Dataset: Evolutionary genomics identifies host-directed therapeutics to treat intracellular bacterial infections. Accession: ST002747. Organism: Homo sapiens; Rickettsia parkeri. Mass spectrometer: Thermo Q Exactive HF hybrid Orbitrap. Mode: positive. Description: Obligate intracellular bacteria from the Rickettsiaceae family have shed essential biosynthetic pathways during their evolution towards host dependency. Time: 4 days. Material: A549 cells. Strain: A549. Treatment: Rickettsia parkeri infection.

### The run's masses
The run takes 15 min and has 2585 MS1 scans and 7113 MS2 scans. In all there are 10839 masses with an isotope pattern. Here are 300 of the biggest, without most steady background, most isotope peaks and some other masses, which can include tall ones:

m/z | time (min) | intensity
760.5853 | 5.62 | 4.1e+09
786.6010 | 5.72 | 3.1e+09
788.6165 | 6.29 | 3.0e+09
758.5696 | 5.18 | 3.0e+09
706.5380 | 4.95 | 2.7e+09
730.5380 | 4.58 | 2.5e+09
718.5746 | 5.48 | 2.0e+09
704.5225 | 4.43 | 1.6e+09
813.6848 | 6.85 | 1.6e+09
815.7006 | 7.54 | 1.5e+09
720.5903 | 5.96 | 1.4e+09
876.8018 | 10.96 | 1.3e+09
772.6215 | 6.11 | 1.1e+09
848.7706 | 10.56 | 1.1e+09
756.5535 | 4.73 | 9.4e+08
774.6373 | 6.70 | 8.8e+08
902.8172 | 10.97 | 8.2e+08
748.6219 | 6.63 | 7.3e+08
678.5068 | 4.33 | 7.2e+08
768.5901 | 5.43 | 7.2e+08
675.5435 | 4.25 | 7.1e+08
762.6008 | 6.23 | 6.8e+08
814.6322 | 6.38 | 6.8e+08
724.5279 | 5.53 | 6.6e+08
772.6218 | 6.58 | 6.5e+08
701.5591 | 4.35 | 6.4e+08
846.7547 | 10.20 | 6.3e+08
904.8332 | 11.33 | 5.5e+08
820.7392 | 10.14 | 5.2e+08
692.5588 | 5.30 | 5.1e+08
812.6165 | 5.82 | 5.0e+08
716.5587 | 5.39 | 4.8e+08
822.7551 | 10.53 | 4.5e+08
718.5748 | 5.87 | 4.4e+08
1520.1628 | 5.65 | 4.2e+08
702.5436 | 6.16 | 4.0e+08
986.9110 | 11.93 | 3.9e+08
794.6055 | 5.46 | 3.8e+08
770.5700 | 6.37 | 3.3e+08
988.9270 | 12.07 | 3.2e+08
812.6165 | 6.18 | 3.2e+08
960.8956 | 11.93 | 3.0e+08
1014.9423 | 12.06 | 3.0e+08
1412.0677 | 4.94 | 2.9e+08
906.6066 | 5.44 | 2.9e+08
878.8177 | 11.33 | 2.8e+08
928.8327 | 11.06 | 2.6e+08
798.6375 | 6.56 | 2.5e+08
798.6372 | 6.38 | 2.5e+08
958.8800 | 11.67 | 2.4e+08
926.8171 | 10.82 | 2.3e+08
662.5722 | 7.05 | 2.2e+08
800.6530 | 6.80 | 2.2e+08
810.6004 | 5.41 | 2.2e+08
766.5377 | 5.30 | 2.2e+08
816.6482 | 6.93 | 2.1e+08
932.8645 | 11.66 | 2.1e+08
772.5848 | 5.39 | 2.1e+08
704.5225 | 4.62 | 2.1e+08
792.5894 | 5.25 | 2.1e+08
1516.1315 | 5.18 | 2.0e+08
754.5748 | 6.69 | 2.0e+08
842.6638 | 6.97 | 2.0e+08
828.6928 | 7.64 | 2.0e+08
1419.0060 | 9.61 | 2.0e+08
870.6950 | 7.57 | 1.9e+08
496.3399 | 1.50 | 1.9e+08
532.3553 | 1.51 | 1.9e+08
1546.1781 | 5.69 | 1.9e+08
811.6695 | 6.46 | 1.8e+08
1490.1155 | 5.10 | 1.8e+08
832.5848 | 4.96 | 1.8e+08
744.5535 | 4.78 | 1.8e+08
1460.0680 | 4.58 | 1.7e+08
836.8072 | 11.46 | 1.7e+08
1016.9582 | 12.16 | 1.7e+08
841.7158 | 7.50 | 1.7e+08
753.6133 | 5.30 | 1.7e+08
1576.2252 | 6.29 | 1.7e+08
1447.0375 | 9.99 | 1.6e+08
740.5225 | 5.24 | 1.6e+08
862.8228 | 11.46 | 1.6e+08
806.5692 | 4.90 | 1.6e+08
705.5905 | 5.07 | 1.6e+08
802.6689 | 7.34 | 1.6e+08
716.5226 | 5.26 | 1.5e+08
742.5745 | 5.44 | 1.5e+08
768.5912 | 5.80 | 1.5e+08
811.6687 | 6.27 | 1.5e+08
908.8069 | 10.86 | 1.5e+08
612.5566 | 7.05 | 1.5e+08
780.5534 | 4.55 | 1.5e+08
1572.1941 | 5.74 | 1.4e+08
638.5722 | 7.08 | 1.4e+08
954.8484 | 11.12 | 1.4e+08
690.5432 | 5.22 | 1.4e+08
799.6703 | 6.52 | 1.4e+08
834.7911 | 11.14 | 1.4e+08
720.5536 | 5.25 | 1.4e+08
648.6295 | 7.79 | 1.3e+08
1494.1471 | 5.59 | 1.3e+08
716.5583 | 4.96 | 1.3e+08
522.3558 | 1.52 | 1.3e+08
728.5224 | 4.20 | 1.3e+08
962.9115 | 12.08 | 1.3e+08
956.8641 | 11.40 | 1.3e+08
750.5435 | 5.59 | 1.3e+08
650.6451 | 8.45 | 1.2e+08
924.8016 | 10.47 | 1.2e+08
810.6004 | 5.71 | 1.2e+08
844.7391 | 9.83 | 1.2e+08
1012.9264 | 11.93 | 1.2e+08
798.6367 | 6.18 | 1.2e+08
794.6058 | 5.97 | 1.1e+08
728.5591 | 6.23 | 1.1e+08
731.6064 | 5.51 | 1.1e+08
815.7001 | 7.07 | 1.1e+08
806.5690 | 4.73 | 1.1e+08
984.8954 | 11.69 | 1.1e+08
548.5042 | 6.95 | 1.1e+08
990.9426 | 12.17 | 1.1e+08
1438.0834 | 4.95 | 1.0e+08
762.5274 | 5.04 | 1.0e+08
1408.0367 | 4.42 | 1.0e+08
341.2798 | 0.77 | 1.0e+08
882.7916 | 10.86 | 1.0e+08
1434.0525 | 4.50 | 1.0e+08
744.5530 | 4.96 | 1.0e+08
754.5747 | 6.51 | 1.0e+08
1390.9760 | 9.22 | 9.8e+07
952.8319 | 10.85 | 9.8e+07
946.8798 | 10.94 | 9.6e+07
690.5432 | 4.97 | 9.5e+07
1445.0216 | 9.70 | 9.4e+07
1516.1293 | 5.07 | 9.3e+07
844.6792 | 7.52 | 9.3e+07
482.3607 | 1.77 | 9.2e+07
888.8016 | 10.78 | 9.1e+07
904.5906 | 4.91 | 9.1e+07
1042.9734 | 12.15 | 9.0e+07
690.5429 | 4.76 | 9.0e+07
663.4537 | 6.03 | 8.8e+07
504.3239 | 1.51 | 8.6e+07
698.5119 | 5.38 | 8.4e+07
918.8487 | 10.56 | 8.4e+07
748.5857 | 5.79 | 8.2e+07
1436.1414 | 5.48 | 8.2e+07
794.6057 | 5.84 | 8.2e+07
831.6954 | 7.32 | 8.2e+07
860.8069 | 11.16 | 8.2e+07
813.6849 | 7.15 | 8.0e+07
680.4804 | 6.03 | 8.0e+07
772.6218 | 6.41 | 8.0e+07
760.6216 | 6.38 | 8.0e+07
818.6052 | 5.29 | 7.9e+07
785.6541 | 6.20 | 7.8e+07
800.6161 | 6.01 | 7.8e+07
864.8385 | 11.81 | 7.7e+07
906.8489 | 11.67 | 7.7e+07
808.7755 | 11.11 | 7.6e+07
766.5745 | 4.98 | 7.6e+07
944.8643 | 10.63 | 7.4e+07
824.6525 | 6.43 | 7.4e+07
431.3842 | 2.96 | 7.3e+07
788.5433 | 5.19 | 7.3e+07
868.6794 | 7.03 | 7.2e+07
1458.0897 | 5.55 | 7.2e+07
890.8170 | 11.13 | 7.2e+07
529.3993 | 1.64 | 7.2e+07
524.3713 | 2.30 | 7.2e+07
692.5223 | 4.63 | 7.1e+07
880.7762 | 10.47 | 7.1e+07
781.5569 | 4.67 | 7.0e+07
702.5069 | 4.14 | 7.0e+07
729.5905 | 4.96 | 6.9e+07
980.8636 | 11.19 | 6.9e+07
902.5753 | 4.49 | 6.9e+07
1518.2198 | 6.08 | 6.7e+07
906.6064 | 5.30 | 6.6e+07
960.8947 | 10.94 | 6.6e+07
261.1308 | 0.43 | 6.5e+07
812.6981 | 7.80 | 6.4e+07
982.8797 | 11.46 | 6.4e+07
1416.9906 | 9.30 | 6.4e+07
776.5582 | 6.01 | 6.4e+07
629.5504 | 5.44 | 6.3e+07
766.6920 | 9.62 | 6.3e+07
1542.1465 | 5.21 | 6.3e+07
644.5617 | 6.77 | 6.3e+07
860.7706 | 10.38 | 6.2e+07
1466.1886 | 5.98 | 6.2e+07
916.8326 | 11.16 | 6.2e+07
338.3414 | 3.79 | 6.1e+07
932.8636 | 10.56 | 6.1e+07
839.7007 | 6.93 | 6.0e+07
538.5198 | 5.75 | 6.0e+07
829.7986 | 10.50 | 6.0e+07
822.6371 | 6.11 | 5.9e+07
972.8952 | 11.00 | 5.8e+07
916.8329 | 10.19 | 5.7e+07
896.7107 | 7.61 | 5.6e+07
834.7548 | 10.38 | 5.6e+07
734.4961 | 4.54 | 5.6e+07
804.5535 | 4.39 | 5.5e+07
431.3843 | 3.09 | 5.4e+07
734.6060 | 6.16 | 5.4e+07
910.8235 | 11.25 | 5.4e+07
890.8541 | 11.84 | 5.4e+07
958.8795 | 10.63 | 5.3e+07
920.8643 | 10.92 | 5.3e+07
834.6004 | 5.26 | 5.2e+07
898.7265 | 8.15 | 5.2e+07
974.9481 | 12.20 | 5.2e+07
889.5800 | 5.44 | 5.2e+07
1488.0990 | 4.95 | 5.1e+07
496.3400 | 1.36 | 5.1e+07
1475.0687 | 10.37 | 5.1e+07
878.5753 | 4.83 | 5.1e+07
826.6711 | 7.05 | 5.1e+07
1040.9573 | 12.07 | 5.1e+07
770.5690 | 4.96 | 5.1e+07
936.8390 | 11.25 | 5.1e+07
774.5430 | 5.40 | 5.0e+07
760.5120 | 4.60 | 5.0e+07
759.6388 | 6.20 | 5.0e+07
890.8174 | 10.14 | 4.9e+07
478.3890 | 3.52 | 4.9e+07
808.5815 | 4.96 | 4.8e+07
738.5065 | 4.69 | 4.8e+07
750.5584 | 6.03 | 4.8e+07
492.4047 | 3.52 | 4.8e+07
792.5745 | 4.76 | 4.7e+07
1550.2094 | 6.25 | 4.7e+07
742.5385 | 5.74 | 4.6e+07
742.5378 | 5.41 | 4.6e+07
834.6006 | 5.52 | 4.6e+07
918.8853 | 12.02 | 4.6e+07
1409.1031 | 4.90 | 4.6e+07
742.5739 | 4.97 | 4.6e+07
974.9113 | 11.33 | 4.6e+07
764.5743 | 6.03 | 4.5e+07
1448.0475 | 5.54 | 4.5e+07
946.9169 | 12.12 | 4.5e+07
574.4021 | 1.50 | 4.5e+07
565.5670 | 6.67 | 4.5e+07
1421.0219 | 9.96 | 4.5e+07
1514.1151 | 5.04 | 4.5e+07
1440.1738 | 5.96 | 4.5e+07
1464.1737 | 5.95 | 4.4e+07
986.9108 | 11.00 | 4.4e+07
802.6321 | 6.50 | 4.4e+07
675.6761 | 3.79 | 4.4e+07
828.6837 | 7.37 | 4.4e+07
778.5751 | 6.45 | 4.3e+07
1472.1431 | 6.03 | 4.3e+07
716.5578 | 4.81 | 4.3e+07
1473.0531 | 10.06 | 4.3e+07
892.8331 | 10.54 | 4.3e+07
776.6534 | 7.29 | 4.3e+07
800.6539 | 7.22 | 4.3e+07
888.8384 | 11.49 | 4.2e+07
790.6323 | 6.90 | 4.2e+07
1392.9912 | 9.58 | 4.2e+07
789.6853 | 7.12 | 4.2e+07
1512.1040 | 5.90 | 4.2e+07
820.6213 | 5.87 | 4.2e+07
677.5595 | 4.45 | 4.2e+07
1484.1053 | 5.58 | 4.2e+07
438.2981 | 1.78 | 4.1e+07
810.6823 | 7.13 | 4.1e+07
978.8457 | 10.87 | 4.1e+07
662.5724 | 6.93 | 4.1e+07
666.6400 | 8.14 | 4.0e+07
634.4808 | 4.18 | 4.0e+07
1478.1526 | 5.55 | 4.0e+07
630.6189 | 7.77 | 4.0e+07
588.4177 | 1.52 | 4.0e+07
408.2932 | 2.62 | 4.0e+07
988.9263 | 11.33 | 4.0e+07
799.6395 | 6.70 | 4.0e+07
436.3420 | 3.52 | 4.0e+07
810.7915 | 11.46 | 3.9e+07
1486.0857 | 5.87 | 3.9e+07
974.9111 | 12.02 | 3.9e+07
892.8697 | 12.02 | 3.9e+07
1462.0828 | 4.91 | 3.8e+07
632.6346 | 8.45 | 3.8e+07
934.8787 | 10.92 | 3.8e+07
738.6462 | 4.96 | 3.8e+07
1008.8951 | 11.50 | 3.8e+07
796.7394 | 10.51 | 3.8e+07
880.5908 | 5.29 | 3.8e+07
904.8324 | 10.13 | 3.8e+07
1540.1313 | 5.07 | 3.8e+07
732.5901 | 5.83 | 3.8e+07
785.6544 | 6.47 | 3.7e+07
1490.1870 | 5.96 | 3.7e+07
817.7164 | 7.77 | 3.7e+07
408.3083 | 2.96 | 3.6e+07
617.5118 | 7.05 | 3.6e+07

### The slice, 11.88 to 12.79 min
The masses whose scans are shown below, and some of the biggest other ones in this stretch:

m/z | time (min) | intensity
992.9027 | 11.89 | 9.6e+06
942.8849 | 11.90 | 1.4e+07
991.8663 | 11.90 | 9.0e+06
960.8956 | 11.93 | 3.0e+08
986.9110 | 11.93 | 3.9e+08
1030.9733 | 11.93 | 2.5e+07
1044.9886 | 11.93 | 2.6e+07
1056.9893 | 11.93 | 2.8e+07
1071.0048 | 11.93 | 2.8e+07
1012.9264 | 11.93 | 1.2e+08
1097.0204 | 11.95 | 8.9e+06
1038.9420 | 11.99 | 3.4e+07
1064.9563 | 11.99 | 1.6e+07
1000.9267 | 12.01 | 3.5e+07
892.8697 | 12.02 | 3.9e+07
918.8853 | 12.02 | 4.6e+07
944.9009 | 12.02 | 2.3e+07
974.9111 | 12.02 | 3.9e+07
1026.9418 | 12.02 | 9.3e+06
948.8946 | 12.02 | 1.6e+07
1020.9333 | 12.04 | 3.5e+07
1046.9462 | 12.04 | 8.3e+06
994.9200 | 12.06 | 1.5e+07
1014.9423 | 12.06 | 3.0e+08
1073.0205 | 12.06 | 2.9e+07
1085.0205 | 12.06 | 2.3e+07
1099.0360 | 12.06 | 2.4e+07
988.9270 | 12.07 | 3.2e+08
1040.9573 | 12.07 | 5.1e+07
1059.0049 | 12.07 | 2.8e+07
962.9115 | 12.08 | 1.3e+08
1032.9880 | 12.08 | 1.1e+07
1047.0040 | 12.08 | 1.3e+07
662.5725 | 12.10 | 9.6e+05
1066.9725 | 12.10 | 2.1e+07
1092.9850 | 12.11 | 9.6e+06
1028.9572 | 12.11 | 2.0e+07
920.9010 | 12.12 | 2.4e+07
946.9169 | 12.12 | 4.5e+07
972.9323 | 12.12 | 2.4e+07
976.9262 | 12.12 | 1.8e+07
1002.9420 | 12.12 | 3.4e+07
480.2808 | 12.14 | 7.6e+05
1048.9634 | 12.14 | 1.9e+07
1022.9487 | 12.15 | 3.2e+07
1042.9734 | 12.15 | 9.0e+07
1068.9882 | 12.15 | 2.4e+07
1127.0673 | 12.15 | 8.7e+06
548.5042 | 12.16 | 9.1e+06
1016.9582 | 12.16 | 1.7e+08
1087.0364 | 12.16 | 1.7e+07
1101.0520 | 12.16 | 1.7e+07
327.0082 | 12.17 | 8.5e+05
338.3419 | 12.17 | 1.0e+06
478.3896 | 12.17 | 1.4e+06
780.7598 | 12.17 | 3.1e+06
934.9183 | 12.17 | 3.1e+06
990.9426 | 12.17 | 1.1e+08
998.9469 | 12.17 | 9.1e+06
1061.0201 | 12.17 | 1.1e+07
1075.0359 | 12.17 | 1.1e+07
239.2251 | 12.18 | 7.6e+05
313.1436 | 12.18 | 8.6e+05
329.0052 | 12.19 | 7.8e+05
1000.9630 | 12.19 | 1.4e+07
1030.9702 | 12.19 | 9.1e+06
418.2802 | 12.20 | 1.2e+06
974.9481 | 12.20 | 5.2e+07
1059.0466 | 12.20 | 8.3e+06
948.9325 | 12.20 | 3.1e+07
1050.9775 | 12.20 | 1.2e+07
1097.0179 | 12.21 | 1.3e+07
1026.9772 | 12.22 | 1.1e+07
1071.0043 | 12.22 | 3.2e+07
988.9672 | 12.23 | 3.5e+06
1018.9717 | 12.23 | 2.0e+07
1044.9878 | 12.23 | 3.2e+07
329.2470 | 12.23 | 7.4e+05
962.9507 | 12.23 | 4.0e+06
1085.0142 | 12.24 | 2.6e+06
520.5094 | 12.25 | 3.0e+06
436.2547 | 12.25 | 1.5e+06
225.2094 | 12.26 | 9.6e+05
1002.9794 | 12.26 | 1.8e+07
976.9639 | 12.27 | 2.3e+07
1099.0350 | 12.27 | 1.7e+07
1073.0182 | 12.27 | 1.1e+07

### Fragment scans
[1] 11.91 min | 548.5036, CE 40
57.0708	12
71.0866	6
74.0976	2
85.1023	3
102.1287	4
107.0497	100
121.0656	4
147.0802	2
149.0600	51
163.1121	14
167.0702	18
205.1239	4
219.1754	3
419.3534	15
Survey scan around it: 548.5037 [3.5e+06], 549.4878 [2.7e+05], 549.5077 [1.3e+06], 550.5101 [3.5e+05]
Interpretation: Likely Irganox 1076, CCCCCCCCCCCCCCCCCCOC(=O)CCc1cc(C(C)(C)C)c(O)c(C(C)(C)C)c1 or a close isomer (C35H62O3, [M+NH4]+). (p = 0.82). Class: Fatty Acyls.
Peaks:
57.0708 = C4H9+
71.0866 = C5H11+
107.0497 = C7H7O+
149.0600 = C9H9O2+
163.1121 = C11H15O+
419.3534 = C27H47O3+

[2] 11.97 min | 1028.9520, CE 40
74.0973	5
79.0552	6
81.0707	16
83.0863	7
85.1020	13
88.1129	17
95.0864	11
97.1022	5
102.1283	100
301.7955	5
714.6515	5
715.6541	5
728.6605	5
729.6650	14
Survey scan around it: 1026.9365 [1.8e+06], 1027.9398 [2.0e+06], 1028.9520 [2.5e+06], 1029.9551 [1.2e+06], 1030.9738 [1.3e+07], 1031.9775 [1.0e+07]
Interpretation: Best ion formula, uncertain: C66H124NO6+. What was isolated is the M+2 isotope of that ion. (p = 0.57)

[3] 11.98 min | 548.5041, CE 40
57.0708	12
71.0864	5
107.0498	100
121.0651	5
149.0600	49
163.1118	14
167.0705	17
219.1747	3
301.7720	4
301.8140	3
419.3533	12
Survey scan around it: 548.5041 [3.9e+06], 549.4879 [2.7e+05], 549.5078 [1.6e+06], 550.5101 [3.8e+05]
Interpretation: Likely Irganox 1076, CCCCCCCCCCCCCCCCCCOC(=O)CCc1cc(C(C)(C)C)c(O)c(C(C)(C)C)c1 or a close isomer (C35H62O3, [M+NH4]+). (p = 0.81). Class: Fatty Acyls.
Peaks:
57.0708 = C4H9+
71.0864 = C5H11+
107.0498 = C7H7O+
121.0651 = C8H9O+
149.0600 = C9H9O2+
163.1118 = C11H15O+
167.0705 = C9H11O3+
419.3533 = C27H47O3+

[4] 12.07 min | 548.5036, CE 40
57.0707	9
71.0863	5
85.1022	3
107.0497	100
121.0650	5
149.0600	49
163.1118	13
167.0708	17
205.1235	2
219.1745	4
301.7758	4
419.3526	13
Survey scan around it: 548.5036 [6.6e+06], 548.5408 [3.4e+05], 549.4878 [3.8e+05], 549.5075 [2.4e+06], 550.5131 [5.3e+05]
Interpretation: Likely Irganox 1076, CCCCCCCCCCCCCCCCCCOC(=O)CCc1cc(C(C)(C)C)c(O)c(C(C)(C)C)c1 or a close isomer (C35H62O3, [M+NH4]+). (p = 0.82). Class: Fatty Acyls.
Peaks:
57.0707 = C4H9+
71.0863 = C5H11+
107.0497 = C7H7O+
121.0650 = C8H9O+
149.0600 = C9H9O2+
167.0708 = C9H11O3+

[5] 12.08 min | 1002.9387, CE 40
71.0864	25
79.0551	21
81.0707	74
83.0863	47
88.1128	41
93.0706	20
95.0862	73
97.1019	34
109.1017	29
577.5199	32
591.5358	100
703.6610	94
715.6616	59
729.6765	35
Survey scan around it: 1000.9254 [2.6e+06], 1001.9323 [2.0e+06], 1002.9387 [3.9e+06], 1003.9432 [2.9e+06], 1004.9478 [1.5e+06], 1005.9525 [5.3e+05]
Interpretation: Composition C64H124NO6+; not identified further. (p = 0.99). Class: Glycerolipids.
Peaks:
71.0864 = C5H11+
79.0551 = C6H7+
81.0707 = C6H9+
83.0863 = C6H11+
93.0706 = C7H9+
95.0862 = C7H11+
97.1019 = C7H13+
109.1017 = C8H13+

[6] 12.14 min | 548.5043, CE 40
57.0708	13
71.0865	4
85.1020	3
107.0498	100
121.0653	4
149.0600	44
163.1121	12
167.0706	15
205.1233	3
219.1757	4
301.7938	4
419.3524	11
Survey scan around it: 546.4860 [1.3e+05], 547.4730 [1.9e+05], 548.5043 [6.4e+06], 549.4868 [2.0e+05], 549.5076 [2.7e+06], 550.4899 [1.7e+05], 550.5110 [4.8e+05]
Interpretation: Likely Irganox 1076, CCCCCCCCCCCCCCCCCCOC(=O)CCc1cc(C(C)(C)C)c(O)c(C(C)(C)C)c1 or a close isomer (C35H62O3, [M+NH4]+). (p = 0.82). Class: Fatty Acyls.
Peaks:
57.0708 = C4H9+
71.0865 = C5H11+
107.0498 = C7H7O+
121.0653 = C8H9O+
149.0600 = C9H9O2+
163.1121 = C11H15O+
167.0706 = C9H11O3+
219.1757 = C15H23O+

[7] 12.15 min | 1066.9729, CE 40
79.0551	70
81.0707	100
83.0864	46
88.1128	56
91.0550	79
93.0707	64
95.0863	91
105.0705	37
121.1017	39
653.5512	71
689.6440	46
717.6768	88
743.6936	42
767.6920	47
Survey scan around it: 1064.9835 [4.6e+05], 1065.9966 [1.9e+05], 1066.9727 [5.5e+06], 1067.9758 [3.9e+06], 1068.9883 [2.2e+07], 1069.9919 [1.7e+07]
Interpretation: Best ion formula, uncertain: C69H128NO6+. (p = 0.85).
Peaks:
79.0551 = C6H7+
81.0707 = C6H9+
83.0864 = C6H11+
91.0550 = C7H7+
93.0707 = C7H9+
95.0863 = C7H11+
105.0705 = C8H9+
121.1017 = C9H13+
743.6936 = C49H91O4+

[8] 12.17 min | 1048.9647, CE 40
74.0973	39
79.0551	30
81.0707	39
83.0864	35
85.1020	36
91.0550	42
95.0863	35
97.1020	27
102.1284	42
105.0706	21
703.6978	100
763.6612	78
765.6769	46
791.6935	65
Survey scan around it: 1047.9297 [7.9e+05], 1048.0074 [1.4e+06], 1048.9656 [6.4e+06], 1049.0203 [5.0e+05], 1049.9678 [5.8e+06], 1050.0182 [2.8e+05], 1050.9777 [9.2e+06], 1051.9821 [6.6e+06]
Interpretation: Small ions: 105.0706 C8H9+, 102.1284 C6H16N+, 97.1020 C7H13+, 95.0863 C7H11+, 91.0550 C7H7+, 85.1020 C6H13+, 83.0864 C6H11+, 81.0707 C6H9+, 79.0551 C6H7+, 74.0973 C4H12N+. Commonly read as 91.0550 (benzyl or tropylium), though other structures fit. Formula: undetermined. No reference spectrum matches.

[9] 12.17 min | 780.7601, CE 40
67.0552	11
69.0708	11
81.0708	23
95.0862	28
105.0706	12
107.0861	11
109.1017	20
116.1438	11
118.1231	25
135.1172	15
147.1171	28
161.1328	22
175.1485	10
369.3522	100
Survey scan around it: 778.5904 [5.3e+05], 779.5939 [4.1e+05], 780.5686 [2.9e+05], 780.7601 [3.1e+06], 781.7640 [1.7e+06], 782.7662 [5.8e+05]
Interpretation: Composition C53H98NO2+; not identified further. (p = 0.99). Class: Steroids and steroid derivatives.
Peaks:
67.0552 = C5H7+
69.0708 = C5H9+
81.0708 = C6H9+
95.0862 = C7H11+
105.0706 = C8H9+
107.0861 = C8H11+
109.1017 = C8H13+
135.1172 = C10H15+
147.1171 = C11H15+
161.1328 = C12H17+
175.1485 = C13H19+

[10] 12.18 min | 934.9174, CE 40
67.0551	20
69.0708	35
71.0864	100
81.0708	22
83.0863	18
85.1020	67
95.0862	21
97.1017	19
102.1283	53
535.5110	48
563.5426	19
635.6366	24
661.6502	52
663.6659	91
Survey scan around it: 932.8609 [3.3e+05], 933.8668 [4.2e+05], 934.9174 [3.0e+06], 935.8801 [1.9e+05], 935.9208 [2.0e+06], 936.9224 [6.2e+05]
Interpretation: Best ion formula, uncertain: C60H120NO5+. (p = 0.53).
Peaks:
67.0551 = C5H7+
69.0708 = C5H9+
71.0864 = C5H11+
81.0708 = C6H9+
83.0863 = C6H11+
85.1020 = C6H13+
95.0862 = C7H11+
97.1017 = C7H13+
535.5110 = C35H67O3+
563.5426 = C37H71O3+
635.6366 = C42H83O3+

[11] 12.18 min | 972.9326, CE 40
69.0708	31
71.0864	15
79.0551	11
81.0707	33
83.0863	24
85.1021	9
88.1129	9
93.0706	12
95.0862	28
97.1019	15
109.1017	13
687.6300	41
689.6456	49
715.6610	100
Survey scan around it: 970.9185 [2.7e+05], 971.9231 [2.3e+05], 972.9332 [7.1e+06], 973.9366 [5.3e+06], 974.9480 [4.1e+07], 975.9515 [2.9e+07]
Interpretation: Composition C63H122NO5+; not identified further. This ion alone may not settle the call.

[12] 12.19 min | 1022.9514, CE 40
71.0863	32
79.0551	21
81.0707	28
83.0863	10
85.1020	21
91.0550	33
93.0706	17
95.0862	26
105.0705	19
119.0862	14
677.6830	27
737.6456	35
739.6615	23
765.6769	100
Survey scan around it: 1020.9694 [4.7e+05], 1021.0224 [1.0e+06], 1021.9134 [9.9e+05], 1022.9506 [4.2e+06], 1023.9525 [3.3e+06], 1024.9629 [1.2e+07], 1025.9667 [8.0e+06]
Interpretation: Small ions: 119.0862 C9H11+, 105.0705 C8H9+, 95.0862 C7H11+, 93.0706 C7H9+, 91.0550 C7H7+, 85.1020 C6H13+, 83.0863 C6H11+, 81.0707 C6H9+, 79.0551 C6H7+, 71.0863 C5H11+. Commonly read as 91.0550 (benzyl or tropylium), though other structures fit. Formula: undetermined. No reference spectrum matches.

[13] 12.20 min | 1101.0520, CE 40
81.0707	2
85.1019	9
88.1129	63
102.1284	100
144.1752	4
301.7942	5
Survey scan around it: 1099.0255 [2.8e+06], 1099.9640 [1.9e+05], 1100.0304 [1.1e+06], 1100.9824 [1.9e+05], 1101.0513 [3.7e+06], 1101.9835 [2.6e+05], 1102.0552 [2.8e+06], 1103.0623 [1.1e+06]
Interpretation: Best ion formula, uncertain: C71H138NO6+. (p = 0.77).
Peaks:
85.1019 = C6H13+

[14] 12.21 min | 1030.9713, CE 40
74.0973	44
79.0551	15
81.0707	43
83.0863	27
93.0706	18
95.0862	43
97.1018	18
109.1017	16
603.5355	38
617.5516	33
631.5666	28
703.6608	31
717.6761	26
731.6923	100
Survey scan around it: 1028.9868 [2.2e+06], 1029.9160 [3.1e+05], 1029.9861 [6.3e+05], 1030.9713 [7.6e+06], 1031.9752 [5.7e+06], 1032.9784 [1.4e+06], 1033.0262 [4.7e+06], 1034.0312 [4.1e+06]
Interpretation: Best ion formula, uncertain: C66H128NO6+. (p = 0.78).
Peaks:
79.0551 = C6H7+
81.0707 = C6H9+
83.0863 = C6H11+
93.0706 = C7H9+
95.0862 = C7H11+
97.1018 = C7H13+
109.1017 = C8H13+

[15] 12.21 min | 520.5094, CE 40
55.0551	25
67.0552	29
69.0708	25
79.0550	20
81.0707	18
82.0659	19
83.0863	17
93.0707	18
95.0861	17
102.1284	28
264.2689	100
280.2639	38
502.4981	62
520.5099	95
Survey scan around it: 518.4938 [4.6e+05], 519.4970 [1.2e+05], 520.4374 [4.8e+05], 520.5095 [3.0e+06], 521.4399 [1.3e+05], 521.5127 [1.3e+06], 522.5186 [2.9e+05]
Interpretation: Composition C34H66NO2+; not identified further. (p = 0.99).
Peaks:
55.0551 = C4H7+
67.0552 = C5H7+
69.0708 = C5H9+
79.0550 = C6H7+
81.0707 = C6H9+
82.0659 = C5H8N+
83.0863 = C6H11+
93.0707 = C7H9+
95.0861 = C7H11+
102.1284 = C6H16N+
520.5099 = C34H66NO2+ (precursor)

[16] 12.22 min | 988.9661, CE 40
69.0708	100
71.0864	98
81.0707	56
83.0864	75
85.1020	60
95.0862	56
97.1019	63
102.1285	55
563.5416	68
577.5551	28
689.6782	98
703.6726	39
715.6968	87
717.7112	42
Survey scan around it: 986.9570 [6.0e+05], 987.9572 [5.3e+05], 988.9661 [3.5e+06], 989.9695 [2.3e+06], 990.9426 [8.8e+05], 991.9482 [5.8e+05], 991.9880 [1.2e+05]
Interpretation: Best ion formula, uncertain: C64H126NO5+. (p = 0.50).
Peaks:
69.0708 = C5H9+
71.0864 = C5H11+
81.0707 = C6H9+
83.0864 = C6H11+
85.1020 = C6H13+
95.0862 = C7H11+
97.1019 = C7H13+
563.5416 = C37H71O3+

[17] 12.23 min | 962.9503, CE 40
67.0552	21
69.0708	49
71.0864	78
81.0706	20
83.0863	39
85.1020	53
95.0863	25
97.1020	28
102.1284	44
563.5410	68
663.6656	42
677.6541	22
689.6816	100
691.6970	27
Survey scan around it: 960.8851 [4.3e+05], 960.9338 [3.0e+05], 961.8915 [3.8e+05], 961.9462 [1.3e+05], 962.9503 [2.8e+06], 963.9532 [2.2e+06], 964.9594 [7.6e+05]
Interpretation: Small ions: 102.1284 C6H16N+, 97.1020 C7H13+, 95.0863 C7H11+, 85.1020 C6H13+, 83.0863 C6H11+, 81.0706 C6H9+, 71.0864 C5H11+, 69.0708 C5H9+, 67.0552 C5H7+. Formula: undetermined. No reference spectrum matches.

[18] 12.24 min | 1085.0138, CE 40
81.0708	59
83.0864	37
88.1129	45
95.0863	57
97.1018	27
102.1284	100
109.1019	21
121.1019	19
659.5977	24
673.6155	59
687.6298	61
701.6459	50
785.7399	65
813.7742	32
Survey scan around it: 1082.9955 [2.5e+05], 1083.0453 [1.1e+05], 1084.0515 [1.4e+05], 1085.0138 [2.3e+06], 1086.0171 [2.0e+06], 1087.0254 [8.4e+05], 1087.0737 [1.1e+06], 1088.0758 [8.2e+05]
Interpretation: Small ions: 121.1019 C9H13+, 109.1019 C8H13+, 102.1284 C6H16N+, 97.1018 C7H13+, 95.0863 C7H11+, 88.1129 C5H14N+, 83.0864 C6H11+, 81.0708 C6H9+. Formula: undetermined. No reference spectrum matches.

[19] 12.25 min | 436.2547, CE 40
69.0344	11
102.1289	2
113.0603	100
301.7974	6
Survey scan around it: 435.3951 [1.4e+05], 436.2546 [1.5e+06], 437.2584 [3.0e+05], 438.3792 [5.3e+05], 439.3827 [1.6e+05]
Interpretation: [M+NH4]+ of C20H34O9; a weak lead is C=C(C)C(=O)OCCOCCOCCOCCOCCOCCOC(=O)C(=C)C or something close to it. (p = 0.52).
Peaks:
69.0344 = C4H5O+
113.0603 = C6H9O2+
Candidates for C20H34O9 [M+NH4]+, with the chance of each:
C=C(C)C(=O)OCCOCCOCCOCCOCCOCCOC(=O)C(=C)C (37%)
other (63%)

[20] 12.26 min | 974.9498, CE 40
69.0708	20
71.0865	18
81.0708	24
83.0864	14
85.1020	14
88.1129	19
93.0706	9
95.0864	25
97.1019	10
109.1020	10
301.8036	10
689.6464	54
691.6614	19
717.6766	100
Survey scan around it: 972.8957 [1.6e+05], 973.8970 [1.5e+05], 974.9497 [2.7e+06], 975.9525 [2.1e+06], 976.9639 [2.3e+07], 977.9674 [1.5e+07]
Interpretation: Best ion formula, uncertain: C63H124NO5+. A better scan would help confirm this. (p = 0.83).
Peaks:
69.0708 = C5H9+
71.0865 = C5H11+
81.0708 = C6H9+
83.0864 = C6H11+
85.1020 = C6H13+
93.0706 = C7H9+
95.0864 = C7H11+
97.1019 = C7H13+
109.1020 = C8H13+
689.6464 = C45H85O4+

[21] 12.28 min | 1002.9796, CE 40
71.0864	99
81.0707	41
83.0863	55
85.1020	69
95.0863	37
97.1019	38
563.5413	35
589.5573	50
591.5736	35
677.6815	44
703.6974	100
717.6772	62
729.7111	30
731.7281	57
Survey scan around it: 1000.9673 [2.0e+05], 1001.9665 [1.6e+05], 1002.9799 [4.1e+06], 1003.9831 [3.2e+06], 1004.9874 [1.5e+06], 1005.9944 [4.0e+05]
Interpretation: Best ion formula, uncertain: C65H128NO5+. (p = 0.71).
Peaks:
71.0864 = C5H11+
81.0707 = C6H9+
83.0863 = C6H11+
85.1020 = C6H13+
95.0863 = C7H11+
97.1019 = C7H13+
563.5413 = C37H71O3+
589.5573 = C39H73O3+
591.5736 = C39H75O3+

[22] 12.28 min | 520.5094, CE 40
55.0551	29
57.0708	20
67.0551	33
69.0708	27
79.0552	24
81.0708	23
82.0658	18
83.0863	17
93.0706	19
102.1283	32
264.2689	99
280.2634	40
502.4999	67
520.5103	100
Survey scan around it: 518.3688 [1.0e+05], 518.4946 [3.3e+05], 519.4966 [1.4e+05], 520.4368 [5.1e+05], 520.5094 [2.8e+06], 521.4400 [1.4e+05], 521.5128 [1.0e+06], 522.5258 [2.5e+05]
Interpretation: Composition C34H66NO2+; not identified further. (p = 0.99).
Peaks:
55.0551 = C4H7+
57.0708 = C4H9+
67.0551 = C5H7+
69.0708 = C5H9+
79.0552 = C6H7+
81.0708 = C6H9+
82.0658 = C5H8N+
83.0863 = C6H11+
93.0706 = C7H9+
102.1283 = C6H16N+
502.4999 = C34H64NO+ (H2O lost)
520.5103 = C34H66NO2+ (precursor)

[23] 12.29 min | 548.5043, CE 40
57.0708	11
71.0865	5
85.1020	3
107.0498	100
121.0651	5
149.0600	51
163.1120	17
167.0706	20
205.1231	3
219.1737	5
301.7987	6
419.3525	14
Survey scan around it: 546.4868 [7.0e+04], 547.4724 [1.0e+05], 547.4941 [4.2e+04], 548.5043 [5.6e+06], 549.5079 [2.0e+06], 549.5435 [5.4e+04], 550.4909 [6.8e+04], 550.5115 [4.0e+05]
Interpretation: Likely Irganox 1076, CCCCCCCCCCCCCCCCCCOC(=O)CCc1cc(C(C)(C)C)c(O)c(C(C)(C)C)c1 or a close isomer (C35H62O3, [M+NH4]+). (p = 0.82). Class: Fatty Acyls.
Peaks:
57.0708 = C4H9+
71.0865 = C5H11+
107.0498 = C7H7O+
121.0651 = C8H9O+
149.0600 = C9H9O2+
163.1120 = C11H15O+
167.0706 = C9H11O3+

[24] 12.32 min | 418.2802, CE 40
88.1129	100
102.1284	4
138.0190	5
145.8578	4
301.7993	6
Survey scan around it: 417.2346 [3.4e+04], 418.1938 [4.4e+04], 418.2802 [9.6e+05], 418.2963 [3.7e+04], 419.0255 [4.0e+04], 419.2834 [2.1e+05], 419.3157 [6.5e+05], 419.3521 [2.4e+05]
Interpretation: Best ion formula, uncertain: C21H40NO7+. A better scan would help confirm this. (p = 0.70).
Peaks:
88.1129 = C5H14N+
102.1284 = C6H16N+
138.0190 = C6H4NO3+

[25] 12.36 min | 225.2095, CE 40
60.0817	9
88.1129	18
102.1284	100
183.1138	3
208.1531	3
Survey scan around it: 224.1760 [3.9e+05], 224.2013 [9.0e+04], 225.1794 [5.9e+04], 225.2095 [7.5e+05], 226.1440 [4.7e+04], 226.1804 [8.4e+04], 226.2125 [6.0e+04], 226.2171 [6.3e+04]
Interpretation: Small ions: 102.1284 C6H16N+, 88.1129 C5H14N+, 60.0817 C3H10N+. Formula: undetermined. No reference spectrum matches.

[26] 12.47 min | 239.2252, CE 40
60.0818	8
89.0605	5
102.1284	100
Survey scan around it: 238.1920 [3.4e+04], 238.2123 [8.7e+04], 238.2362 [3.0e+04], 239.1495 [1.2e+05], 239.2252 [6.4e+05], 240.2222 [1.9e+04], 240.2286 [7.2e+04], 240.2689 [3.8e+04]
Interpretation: Small ions: 102.1284 C6H16N+. Formula: undetermined. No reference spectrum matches.

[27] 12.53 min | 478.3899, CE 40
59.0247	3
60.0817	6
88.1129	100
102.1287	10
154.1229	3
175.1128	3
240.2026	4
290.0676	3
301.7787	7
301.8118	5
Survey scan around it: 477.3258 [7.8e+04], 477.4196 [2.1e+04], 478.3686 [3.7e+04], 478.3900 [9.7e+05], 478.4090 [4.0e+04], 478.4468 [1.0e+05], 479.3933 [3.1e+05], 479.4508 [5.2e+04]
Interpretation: Best ion formula, uncertain: C29H52NO4+. (p = 0.84).
Peaks:
60.0817 = C3H10N+
88.1129 = C5H14N+
102.1287 = C6H16N+

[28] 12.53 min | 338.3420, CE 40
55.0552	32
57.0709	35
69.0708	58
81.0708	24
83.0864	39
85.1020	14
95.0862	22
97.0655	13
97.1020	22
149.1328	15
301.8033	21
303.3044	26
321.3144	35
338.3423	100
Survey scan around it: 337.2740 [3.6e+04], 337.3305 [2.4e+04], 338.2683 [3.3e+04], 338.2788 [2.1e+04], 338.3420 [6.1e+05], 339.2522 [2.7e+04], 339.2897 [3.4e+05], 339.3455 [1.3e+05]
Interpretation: Probably FA 22:1 amide, C22H43NO, as [M+H]+. (p = 0.81).
Peaks:
55.0552 = C4H7+
57.0709 = C4H9+
69.0708 = C5H9+
81.0708 = C6H9+
83.0864 = C6H11+
85.1020 = C6H13+
95.0862 = C7H11+
97.0655 = C6H9O+
97.1020 = C7H13+
149.1328 = C11H17+
338.3423 = C22H44NO+ (precursor)

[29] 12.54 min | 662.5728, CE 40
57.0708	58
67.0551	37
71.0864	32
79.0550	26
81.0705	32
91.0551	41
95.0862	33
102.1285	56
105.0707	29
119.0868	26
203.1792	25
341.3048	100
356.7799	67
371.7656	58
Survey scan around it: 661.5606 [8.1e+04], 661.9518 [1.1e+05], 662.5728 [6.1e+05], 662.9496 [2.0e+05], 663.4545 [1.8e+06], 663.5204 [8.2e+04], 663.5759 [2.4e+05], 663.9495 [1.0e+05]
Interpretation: Composition C41H76NO5+; not identified further. (p = 0.95). Class: Glycerolipids.
Peaks:
57.0708 = C4H9+
67.0551 = C5H7+
71.0864 = C5H11+
79.0550 = C6H7+
81.0705 = C6H9+
91.0551 = C7H7+
95.0862 = C7H11+
105.0707 = C8H9+
119.0868 = C9H11+

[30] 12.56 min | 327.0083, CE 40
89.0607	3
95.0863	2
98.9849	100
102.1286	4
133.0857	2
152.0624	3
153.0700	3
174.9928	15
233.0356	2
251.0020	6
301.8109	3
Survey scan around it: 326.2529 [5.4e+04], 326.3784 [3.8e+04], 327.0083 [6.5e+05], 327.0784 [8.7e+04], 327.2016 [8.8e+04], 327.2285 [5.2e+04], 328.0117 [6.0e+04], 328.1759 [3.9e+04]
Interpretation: Best ion formula, uncertain: C9H19Cl3O4P+. (p = 0.88) Class: Organic phosphoric acids and derivatives.

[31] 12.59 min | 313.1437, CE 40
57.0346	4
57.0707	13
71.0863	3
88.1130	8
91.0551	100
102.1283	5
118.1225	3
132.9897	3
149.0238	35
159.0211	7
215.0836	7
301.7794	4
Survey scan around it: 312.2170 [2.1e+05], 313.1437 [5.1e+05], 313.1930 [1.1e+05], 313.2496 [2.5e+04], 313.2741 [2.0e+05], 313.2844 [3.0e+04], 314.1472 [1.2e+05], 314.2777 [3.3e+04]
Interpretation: Likely Benzyl butyl phthalate, CCCCOC(=O)c1ccccc1C(=O)OCc1ccccc1 or a close isomer (C19H20O4, [M+H]+). (p = 0.81).
Peaks:
57.0707 = C4H9+
91.0551 = C7H7+
149.0238 = C8H5O3+

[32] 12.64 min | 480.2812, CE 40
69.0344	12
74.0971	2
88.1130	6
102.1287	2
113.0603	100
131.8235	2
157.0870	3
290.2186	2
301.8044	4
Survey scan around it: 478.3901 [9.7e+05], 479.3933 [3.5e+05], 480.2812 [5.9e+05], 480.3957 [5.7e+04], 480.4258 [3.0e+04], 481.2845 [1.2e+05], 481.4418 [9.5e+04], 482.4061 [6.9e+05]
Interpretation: Tentatively C=C(C)C(=O)OCCOCCOCCOCCOCCOCCOCCOC(=O)C(=C)C (C22H38O10, [M+NH4]+). (p = 0.55). Class: Carboxylic acids and derivatives.
Peaks:
69.0344 = C4H5O+
113.0603 = C6H9O2+
Candidates for C22H38O10 [M+NH4]+, with the chance of each:
C=C(C)C(=O)OCCOCCOCCOCCOCCOCCOCCOC(=O)C(=C)C (55%)
other (45%)

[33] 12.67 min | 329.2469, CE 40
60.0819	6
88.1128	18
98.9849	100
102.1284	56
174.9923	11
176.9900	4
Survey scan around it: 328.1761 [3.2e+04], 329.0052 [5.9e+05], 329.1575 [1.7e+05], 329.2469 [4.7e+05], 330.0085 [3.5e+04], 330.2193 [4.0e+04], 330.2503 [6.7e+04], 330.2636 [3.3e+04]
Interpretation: Small ions: 102.1284 C6H16N+, 88.1128 C5H14N+. Formula: undetermined. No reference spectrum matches. The spectrum may be mixed.

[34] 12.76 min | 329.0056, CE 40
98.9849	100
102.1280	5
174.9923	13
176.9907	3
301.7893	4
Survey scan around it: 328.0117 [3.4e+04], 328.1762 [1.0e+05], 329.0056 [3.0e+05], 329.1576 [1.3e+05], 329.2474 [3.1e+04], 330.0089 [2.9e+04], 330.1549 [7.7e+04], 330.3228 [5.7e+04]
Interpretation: Best ion formula, uncertain: C9H19Cl3O4P+. What was isolated is the M+2 isotope of that ion.

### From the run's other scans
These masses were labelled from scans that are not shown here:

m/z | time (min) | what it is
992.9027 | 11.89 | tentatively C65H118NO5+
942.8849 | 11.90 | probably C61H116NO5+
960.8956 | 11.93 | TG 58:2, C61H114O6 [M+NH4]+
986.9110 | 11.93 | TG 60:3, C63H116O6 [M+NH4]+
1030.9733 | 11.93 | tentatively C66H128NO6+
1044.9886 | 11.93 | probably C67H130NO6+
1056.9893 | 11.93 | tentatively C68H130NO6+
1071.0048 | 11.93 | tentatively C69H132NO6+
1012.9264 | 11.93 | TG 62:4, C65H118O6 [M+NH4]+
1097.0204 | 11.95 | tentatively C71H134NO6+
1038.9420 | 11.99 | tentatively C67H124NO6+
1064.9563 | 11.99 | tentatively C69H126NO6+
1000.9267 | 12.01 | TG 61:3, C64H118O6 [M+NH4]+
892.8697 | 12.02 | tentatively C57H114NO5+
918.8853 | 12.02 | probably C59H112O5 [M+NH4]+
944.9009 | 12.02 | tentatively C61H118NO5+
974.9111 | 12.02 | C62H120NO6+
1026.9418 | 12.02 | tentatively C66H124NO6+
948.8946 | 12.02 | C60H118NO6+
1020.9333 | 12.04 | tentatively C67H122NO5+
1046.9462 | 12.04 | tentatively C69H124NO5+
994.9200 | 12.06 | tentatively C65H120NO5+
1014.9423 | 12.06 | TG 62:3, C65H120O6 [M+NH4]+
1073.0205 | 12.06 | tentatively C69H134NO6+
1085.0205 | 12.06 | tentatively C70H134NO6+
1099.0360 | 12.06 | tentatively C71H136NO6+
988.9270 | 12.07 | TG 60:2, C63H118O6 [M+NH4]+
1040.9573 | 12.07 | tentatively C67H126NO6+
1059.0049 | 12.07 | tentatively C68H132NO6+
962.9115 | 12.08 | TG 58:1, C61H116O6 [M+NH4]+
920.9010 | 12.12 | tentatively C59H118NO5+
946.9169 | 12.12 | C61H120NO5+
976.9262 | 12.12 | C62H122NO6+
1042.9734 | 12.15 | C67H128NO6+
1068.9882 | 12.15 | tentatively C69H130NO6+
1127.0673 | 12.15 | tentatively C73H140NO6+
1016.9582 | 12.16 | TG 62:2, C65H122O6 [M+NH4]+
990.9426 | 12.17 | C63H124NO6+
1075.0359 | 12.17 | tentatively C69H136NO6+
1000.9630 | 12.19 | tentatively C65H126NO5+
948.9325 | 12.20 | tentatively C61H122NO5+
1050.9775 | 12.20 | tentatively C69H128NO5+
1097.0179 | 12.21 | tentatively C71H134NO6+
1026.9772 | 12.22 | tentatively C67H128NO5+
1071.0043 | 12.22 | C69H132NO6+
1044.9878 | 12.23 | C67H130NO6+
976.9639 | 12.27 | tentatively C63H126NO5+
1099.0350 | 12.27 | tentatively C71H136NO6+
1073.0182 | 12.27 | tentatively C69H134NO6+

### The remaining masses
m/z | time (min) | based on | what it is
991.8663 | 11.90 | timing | probably [M+Na]+ of the molecule that gives 986.9110 (TG 60:3)
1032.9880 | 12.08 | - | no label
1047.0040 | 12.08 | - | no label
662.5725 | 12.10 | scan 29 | C41H76NO5+
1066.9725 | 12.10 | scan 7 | tentatively C69H128NO6+
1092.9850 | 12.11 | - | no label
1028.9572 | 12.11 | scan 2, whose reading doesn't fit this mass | no label
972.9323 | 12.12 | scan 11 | probably C63H122NO5+
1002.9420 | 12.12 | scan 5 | C64H124NO6+
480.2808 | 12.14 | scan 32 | tentatively C=C(C)C(=O)OCCOCCOCCOCCOCCOCCOCCOC(=O)C(=C)C, C22H38O10 [M+NH4]+, usually a lab contaminant
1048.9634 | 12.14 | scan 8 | no label
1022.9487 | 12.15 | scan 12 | no label
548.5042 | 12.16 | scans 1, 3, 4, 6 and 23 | likely Irganox 1076 or an isomer, C35H62O3 [M+NH4]+, usually a lab contaminant
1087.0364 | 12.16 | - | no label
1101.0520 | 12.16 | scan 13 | tentatively C71H138NO6+
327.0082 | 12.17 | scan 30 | tentatively C9H19Cl3O4P+
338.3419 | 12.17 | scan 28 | likely FA 22:1 amide, C22H43NO [M+H]+, usually a lab contaminant
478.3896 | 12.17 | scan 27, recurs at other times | tentatively C29H52NO4+ (perhaps background, or a peak's tail)
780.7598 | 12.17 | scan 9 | C53H98NO2+
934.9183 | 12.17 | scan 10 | tentatively C60H120NO5+
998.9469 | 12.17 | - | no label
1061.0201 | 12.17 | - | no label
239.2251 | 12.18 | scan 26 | no label
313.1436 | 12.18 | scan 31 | likely Benzyl butyl phthalate or an isomer, C19H20O4 [M+H]+, usually a lab contaminant
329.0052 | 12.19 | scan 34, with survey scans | probably an isotope peak of 327.0082
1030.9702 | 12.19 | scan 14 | tentatively C66H128NO6+
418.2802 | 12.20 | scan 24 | tentatively C21H40NO7+
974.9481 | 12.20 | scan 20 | tentatively C63H124NO5+
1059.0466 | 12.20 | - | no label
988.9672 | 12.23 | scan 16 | tentatively C64H126NO5+
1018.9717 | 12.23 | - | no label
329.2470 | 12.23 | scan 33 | no label
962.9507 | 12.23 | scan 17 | no label
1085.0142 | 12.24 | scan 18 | no label
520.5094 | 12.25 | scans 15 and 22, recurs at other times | C34H66NO2+ (perhaps background, or a peak's tail)
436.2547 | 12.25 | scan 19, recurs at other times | tentatively C=C(C)C(=O)OCCOCCOCCOCCOCCOCCOC(=O)C(=C)C or an isomer, C20H34O9 [M+NH4]+, usually a lab contaminant (perhaps background, or a peak's tail)
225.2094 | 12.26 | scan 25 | no label
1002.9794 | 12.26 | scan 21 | tentatively C65H128NO5+

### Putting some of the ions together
- At 11.93 min, 2 masses probably come from one molecule, TG 60:3 (C63H116O6): 986.9110 [M+NH4]+ and 991.8663 [M+Na]+.